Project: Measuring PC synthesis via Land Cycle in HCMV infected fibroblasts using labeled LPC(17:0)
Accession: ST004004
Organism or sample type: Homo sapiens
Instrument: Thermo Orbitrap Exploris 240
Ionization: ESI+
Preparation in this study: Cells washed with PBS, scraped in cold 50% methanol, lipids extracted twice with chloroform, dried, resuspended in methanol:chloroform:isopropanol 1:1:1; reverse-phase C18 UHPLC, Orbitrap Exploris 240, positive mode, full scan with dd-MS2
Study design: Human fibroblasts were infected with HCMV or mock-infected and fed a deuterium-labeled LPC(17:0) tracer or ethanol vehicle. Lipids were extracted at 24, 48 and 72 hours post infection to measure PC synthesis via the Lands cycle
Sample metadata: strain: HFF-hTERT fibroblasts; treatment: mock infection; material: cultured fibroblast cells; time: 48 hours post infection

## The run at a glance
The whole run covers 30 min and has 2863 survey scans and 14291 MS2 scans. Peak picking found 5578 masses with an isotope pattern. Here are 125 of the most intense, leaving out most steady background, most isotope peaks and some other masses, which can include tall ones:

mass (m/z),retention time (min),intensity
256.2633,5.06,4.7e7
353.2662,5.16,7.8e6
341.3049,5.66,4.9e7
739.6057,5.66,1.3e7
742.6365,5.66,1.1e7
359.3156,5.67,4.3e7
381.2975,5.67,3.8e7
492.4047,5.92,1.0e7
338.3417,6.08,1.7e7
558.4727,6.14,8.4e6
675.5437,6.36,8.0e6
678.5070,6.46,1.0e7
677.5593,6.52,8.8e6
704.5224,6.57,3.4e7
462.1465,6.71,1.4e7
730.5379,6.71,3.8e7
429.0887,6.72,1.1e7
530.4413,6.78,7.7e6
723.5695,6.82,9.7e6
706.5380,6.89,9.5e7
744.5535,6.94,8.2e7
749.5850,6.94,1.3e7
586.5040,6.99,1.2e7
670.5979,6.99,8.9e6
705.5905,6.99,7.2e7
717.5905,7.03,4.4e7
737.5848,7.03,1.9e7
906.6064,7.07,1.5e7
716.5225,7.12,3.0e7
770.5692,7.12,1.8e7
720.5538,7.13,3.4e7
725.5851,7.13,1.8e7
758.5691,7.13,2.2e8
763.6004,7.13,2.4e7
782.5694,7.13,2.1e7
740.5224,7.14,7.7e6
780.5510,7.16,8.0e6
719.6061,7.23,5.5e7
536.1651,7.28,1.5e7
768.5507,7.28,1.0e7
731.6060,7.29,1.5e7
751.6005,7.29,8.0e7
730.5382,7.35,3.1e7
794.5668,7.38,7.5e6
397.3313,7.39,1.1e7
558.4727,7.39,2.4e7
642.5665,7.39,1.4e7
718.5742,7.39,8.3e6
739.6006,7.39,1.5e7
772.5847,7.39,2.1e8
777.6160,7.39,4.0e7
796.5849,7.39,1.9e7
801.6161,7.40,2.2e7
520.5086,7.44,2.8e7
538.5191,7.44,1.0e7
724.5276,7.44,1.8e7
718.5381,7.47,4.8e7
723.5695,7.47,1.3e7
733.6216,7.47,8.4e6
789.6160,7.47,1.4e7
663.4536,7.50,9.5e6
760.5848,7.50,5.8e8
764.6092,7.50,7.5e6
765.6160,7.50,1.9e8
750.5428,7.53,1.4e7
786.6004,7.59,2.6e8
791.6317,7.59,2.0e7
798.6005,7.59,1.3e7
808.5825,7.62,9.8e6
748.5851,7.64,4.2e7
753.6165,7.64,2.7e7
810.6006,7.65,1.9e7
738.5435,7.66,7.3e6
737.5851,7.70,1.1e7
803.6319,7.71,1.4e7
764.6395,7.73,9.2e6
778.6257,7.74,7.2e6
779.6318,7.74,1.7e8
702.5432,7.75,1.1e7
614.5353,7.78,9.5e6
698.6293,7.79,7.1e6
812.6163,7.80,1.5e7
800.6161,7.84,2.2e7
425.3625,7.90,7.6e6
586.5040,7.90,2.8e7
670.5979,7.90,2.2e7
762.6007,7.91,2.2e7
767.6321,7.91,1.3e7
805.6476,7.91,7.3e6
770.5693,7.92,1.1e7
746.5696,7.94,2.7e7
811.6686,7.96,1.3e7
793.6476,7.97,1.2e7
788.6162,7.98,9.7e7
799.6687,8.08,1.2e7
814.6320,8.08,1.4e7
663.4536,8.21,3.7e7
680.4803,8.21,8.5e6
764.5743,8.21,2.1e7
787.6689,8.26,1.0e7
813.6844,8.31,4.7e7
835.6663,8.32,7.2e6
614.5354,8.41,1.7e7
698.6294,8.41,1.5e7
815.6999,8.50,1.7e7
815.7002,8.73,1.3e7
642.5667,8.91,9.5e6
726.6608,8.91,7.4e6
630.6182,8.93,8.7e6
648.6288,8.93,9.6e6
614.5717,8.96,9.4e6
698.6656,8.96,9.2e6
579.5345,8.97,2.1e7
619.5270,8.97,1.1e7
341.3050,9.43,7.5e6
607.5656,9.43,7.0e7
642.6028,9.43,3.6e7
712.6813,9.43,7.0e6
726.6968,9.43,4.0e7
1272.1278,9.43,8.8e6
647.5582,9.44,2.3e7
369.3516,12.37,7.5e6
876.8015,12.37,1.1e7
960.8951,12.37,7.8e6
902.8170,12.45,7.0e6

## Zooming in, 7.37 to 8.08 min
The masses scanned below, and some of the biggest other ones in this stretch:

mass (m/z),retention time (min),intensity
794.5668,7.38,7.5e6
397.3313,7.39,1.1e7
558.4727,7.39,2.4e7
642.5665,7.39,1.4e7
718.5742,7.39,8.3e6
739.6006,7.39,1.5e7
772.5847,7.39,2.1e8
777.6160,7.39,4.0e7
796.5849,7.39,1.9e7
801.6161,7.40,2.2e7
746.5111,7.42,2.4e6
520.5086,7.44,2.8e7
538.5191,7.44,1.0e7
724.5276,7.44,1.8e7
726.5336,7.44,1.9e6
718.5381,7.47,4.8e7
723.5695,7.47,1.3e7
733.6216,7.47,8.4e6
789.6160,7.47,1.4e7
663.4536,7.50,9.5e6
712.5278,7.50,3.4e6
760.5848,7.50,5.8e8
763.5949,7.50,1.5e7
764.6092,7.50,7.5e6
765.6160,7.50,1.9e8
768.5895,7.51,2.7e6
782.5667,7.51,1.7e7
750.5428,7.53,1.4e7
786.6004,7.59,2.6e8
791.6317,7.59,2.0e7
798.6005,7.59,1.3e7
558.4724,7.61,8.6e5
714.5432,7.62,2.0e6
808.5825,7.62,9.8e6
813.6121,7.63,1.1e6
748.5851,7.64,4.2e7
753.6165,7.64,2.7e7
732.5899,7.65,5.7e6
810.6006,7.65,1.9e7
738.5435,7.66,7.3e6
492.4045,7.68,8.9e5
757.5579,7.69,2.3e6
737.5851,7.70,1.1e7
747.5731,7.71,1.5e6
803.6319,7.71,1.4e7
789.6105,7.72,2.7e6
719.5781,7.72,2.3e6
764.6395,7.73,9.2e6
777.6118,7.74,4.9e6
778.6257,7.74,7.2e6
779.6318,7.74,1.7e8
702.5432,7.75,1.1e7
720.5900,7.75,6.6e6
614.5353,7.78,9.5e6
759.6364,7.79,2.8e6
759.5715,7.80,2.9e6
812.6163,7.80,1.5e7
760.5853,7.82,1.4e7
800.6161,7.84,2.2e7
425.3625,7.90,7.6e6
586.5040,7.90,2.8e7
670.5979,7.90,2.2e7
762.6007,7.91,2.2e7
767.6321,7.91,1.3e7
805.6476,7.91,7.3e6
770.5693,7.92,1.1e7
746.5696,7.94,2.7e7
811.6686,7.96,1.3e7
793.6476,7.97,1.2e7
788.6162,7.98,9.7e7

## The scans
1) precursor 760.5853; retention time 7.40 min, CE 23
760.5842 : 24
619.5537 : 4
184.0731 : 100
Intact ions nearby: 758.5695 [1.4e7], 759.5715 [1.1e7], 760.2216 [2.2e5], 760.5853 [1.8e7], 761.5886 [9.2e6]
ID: Likely formula C42H82NO8P ([M+H]+, ion C42H83NO8P+). Class: Glycerophospholipids.
Peak formulas, by exact mass: 184.0731 C5H15NO4P+; 760.5842 C42H83NO8P+ precursor

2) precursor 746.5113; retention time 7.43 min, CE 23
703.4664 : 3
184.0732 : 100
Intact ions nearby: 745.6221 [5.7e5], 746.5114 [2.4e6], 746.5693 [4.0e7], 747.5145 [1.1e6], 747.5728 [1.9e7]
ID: The ion is C41H74NNaO7P+. Class: Glycerophospholipids. Another ion of the same compound would help confirm this.

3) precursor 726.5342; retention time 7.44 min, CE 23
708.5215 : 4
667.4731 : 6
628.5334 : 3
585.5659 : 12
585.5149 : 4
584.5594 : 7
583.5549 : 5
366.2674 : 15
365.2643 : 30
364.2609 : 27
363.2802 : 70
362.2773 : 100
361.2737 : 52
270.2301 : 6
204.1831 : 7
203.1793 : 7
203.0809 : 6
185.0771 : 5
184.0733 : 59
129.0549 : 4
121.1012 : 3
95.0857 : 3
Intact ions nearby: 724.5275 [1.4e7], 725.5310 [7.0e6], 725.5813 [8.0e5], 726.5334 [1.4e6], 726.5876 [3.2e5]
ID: Best ion formula, uncertain: C41H75NO7P+. What was isolated is the M+2 isotope of that ion.

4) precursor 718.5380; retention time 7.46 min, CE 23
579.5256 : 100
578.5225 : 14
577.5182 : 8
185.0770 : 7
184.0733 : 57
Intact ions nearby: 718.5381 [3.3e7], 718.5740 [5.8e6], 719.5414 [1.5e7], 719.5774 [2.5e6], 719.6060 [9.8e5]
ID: The ion is C39H77NO8P+. Class: Glycerophospholipids.
Peak formulas, by exact mass: 184.0733 C5H15NO4P+; 577.5182 C37H69O4+

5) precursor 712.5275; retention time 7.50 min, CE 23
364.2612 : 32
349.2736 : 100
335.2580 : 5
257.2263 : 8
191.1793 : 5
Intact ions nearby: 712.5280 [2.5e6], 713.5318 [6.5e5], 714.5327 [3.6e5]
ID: The ion is C40H75NO7P+. Class: Glycerophospholipids.
Peak formulas, by exact mass: 191.1793 C14H23+; 257.2263 C19H29+; 335.2580 C21H35O3+; 349.2736 C22H37O3+; 364.2612 C18H39NO4P+

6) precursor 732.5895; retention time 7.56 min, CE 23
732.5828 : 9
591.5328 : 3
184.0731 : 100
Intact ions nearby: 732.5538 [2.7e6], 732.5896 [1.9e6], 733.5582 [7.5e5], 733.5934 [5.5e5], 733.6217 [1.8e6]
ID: [M+H]+ of PC O-33:1, C41H82NO7P.
Peak formulas, by exact mass: 184.0731 C5H15NO4P+; 732.5828 C41H83NO7P+ precursor

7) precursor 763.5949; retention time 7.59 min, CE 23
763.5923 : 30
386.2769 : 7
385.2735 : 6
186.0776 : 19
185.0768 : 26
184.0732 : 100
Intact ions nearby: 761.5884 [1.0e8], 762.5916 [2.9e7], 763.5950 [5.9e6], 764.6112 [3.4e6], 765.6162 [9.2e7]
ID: Best ion formula, uncertain: C41H84N2O8P+.
Peak formulas, by exact mass: 184.0732 C5H15NO4P+; 385.2735 C25H37O3+; 763.5923 C41H84N2O8P+ precursor

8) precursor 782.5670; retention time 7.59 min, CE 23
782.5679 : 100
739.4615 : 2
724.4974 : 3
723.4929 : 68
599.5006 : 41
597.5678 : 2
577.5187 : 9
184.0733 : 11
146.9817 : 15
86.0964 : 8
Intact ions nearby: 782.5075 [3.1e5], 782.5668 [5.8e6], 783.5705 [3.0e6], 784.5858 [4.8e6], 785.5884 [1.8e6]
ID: Comes out with scan 1, and together they fit one molecule, C42H82NO8P, as [M+H]+ there and [M+Na]+ here. [M+Na]+ of PC 34:1, C42H82NO8P.
Peak formulas, by exact mass: 86.0964 C5H12N+; 146.9817 C2H5NaO4P+; 577.5187 C37H69O4+; 599.5006 C37H68NaO4+; 723.4929 C39H73NaO8P+ (loss of C3H9N); 782.5679 C42H82NNaO8P+ precursor

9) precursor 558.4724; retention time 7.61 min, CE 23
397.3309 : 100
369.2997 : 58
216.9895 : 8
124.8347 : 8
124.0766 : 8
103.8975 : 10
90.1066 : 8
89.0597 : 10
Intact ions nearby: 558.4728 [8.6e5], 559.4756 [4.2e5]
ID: Best ion formula, uncertain: C32H64NO6+.
Peak formulas, by exact mass: 369.2997 C22H41O4+; 397.3309 C24H45O4+

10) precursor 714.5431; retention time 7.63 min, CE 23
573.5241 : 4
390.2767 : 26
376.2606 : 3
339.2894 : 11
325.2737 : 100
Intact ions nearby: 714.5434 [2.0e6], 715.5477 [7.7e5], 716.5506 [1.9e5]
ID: The ion is C40H77NO7P+. Class: Glycerophospholipids.
Peak formulas, by exact mass: 325.2737 C20H37O3+; 339.2894 C21H39O3+; 390.2767 C20H41NO4P+

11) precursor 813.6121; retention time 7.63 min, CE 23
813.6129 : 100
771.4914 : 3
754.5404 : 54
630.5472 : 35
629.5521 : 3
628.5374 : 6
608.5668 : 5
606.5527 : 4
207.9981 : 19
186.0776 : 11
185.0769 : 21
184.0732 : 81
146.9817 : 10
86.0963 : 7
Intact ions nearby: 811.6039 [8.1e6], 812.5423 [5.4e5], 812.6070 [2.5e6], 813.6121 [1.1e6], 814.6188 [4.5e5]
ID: The ion is C45H86N2O8P+. Another ion of the same compound would help confirm this.
Peak formulas, by exact mass: 86.0963 C5H12N+; 184.0732 C5H15NO4P+; 813.6129 C45H86N2O8P+ precursor

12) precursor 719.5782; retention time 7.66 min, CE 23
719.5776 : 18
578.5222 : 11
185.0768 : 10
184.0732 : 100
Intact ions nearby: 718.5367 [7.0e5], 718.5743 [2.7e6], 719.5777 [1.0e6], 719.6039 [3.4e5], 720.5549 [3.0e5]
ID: Likely the lipid PC O-32:1 (C40H80NO7P, [M+H]+). What was isolated is the M+1 isotope of that ion.

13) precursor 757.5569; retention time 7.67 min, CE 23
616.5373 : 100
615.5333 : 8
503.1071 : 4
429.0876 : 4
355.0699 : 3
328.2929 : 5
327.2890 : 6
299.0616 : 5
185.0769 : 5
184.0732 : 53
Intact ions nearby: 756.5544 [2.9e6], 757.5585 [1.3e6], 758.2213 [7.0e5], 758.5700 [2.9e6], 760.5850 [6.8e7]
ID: The ion is C42H79NO8P+. What was isolated is the M+1 isotope of that ion.

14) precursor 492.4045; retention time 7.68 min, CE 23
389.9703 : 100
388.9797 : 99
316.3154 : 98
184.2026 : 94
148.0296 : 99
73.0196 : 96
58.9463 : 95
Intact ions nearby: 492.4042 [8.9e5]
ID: Best ion formula, uncertain: C30H54NO4+. A better scan would help confirm this. Much of the strong signal is not assigned to this ion.

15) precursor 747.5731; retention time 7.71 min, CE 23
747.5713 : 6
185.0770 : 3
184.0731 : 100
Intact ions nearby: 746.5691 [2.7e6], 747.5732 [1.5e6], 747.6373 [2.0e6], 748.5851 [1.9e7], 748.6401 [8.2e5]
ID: [M+H]+ of PC 33:1, C41H80NO8P. What was isolated is the M+1 isotope of that ion. The spectrum may be mixed.

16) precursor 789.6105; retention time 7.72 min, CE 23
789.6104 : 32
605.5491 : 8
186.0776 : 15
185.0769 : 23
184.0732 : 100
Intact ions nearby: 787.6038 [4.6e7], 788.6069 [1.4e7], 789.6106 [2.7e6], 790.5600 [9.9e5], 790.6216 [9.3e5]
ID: Best ion formula, uncertain: C43H86N2O8P+.
Peak formulas, by exact mass: 184.0732 C5H15NO4P+; 605.5491 C39H73O4+; 789.6104 C43H86N2O8P+ precursor

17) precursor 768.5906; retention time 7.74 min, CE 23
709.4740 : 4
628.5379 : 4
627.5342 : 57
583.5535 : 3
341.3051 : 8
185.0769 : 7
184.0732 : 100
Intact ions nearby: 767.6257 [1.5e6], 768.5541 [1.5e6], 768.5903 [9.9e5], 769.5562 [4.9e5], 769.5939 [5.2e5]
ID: Best ion formula, uncertain: C44H83NO7P+. Class: Glycerophospholipids. The spectrum may be mixed.
Peak formulas, by exact mass: 184.0732 C5H15NO4P+; 341.3051 C21H41O3+; 627.5342 C41H71O4+

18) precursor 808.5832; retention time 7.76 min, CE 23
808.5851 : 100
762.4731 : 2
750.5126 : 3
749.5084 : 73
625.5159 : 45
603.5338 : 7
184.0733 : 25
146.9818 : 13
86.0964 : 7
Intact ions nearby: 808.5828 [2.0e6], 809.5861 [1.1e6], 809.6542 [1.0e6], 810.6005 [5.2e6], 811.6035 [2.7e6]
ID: Best ion formula, uncertain: C44H84NNaO8P+. Class: Glycerophospholipids.
Peak formulas, by exact mass: 86.0964 C5H12N+; 146.9818 C2H5NaO4P+; 749.5084 C41H75NaO8P+ (loss of C3H9N); 808.5851 C44H84NNaO8P+ precursor

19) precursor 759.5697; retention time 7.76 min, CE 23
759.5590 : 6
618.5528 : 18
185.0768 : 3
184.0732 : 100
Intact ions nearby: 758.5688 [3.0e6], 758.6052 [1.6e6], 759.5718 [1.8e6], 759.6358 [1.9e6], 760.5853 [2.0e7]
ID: The ion is C42H81NO8P+. Class: Glycerophospholipids. What was isolated is the M+1 isotope of that ion. The spectrum may be mixed.

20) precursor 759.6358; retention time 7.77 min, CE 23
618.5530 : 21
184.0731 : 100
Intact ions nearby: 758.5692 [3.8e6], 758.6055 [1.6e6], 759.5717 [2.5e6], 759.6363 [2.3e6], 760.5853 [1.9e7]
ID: Likely formula C43H87N2O6P ([M+H]+, ion C43H88N2O6P+). Class: Sphingolipids.
Peak formulas, by exact mass: 184.0731 C5H15NO4P+

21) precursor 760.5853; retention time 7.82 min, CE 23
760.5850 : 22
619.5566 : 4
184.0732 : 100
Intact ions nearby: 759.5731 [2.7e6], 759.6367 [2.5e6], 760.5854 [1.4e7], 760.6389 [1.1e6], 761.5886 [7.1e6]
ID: Likely formula C42H82NO8P ([M+H]+, ion C42H83NO8P+). Class: Glycerophospholipids.
Peak formulas, by exact mass: 184.0732 C5H15NO4P+; 760.5850 C42H83NO8P+ precursor

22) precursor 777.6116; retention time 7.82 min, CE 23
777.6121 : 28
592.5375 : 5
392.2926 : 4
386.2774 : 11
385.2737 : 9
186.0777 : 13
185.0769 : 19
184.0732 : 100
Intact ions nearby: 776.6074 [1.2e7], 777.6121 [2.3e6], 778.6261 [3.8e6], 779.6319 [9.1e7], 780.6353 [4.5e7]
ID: Tentatively the lipid PC 34:1 (C42H82NO8P, [M+NH4]+). Another ion of the same compound would help confirm this.
Peak formulas, by exact mass: 184.0732 C5H15NO4P+; 385.2737 C25H37O3+; 777.6121 C42H86N2O8P+ precursor

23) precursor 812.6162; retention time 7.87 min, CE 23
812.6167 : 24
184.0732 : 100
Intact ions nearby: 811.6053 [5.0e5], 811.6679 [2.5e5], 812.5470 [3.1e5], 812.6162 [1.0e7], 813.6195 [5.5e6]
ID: Likely formula C46H86NO8P ([M+H]+, ion C46H87NO8P+). Class: Glycerophospholipids.
Peak formulas, by exact mass: 184.0732 C5H15NO4P+; 812.6167 C46H87NO8P+ precursor

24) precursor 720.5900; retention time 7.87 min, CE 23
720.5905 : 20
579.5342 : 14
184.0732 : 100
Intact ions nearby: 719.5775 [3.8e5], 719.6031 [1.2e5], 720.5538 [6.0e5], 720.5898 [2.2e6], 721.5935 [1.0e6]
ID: [M+H]+ of PC O-32:0, C40H82NO7P.
Peak formulas, by exact mass: 184.0732 C5H15NO4P+; 579.5342 C37H71O4+; 720.5905 C40H83NO7P+ precursor

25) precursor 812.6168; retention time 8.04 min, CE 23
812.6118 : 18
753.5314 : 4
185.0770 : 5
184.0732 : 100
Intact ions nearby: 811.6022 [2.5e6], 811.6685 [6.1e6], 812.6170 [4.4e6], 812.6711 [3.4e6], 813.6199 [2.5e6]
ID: [M+H]+ of PC 38:3, C46H86NO8P (rule-based lipid annotation).
Peak formulas, by exact mass: 184.0732 C5H15NO4P+; 812.6118 C46H87NO8P+ precursor

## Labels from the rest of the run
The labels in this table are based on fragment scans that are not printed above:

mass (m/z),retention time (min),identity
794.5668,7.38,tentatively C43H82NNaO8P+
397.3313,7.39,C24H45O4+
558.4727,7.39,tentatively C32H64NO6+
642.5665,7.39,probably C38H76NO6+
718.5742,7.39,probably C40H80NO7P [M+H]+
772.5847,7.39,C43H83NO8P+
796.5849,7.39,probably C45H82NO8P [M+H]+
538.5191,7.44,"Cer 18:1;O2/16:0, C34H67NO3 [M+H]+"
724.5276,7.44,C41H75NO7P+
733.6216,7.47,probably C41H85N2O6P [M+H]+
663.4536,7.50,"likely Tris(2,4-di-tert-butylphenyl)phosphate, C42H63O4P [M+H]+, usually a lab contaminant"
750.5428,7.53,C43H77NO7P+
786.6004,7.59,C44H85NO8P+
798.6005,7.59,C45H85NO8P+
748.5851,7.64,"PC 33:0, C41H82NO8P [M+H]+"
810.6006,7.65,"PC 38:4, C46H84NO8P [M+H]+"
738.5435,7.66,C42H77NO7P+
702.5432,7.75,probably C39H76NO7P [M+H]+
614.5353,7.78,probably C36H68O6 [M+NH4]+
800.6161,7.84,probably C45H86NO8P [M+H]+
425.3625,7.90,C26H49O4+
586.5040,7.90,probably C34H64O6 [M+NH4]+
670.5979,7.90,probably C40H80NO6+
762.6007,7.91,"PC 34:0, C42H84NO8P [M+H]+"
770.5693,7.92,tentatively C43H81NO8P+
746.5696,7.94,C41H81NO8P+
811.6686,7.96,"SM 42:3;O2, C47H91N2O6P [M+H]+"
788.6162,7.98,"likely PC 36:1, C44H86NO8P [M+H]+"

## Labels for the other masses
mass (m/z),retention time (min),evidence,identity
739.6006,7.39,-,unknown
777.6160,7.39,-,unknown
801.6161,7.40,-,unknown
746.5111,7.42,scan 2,probably C41H74NNaO7P+
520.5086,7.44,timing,probably [M+H-H2O]+ of the molecule that gives 538.5191 (Cer 18:1;O2/16:0)
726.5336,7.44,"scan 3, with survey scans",probably an isotope peak of 724.5276
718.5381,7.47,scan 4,C39H77NO8P+
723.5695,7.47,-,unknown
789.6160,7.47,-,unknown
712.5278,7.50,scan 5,C40H75NO7P+
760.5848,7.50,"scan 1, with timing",probably [M+H]+ of the molecule that gives 782.5667 (PC 34:1)
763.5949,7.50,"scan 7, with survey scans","probably an isotope peak of 760.5848, and not the ion that its scan alone suggests"
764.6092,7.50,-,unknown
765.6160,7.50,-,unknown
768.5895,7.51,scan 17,tentatively C44H83NO7P+ (the spectrum may be mixed)
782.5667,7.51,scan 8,"PC 34:1, C42H82NO8P [M+Na]+"
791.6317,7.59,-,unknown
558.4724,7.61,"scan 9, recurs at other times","tentatively C32H64NO6+ (perhaps background, or a peak's tail)"
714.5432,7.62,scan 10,C40H77NO7P+
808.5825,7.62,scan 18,tentatively C44H84NNaO8P+
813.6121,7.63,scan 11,probably C45H86N2O8P+
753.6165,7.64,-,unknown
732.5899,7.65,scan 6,"PC O-33:1, C41H82NO7P [M+H]+"
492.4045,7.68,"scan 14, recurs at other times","tentatively C30H54NO4+ (the spectrum may be mixed) (perhaps background, or a peak's tail)"
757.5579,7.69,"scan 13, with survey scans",probably an isotope peak of 756.5541
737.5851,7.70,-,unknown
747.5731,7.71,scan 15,perhaps an isotope peak of C41H81NO8P+
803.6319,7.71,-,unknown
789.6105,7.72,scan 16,tentatively C43H86N2O8P+
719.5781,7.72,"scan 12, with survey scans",probably an isotope peak of 718.5745
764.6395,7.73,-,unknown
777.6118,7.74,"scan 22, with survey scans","probably an isotope peak of 774.6007, and not the ion that its scan alone suggests"
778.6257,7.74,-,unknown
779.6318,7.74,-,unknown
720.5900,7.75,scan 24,"PC O-32:0, C40H82NO7P [M+H]+"
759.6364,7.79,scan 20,probably C43H87N2O6P [M+H]+
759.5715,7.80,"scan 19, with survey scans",probably an isotope peak of 758.5695
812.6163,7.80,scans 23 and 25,"PC 38:3, C46H86NO8P [M+H]+"
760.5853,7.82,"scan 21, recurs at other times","probably C42H82NO8P [M+H]+ (perhaps background, or a peak's tail)"
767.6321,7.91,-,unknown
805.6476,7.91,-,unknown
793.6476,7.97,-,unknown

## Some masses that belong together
- At 7.44 min, 2 masses probably come from one molecule, Cer 18:1;O2/16:0 (C34H67NO3): 538.5191 [M+H]+ and 520.5086 [M+H-H2O]+.
- At 7.51 min, 2 masses probably come from one molecule, PC 34:1 (C42H82NO8P): 782.5667 [M+Na]+ and 760.5848 [M+H]+.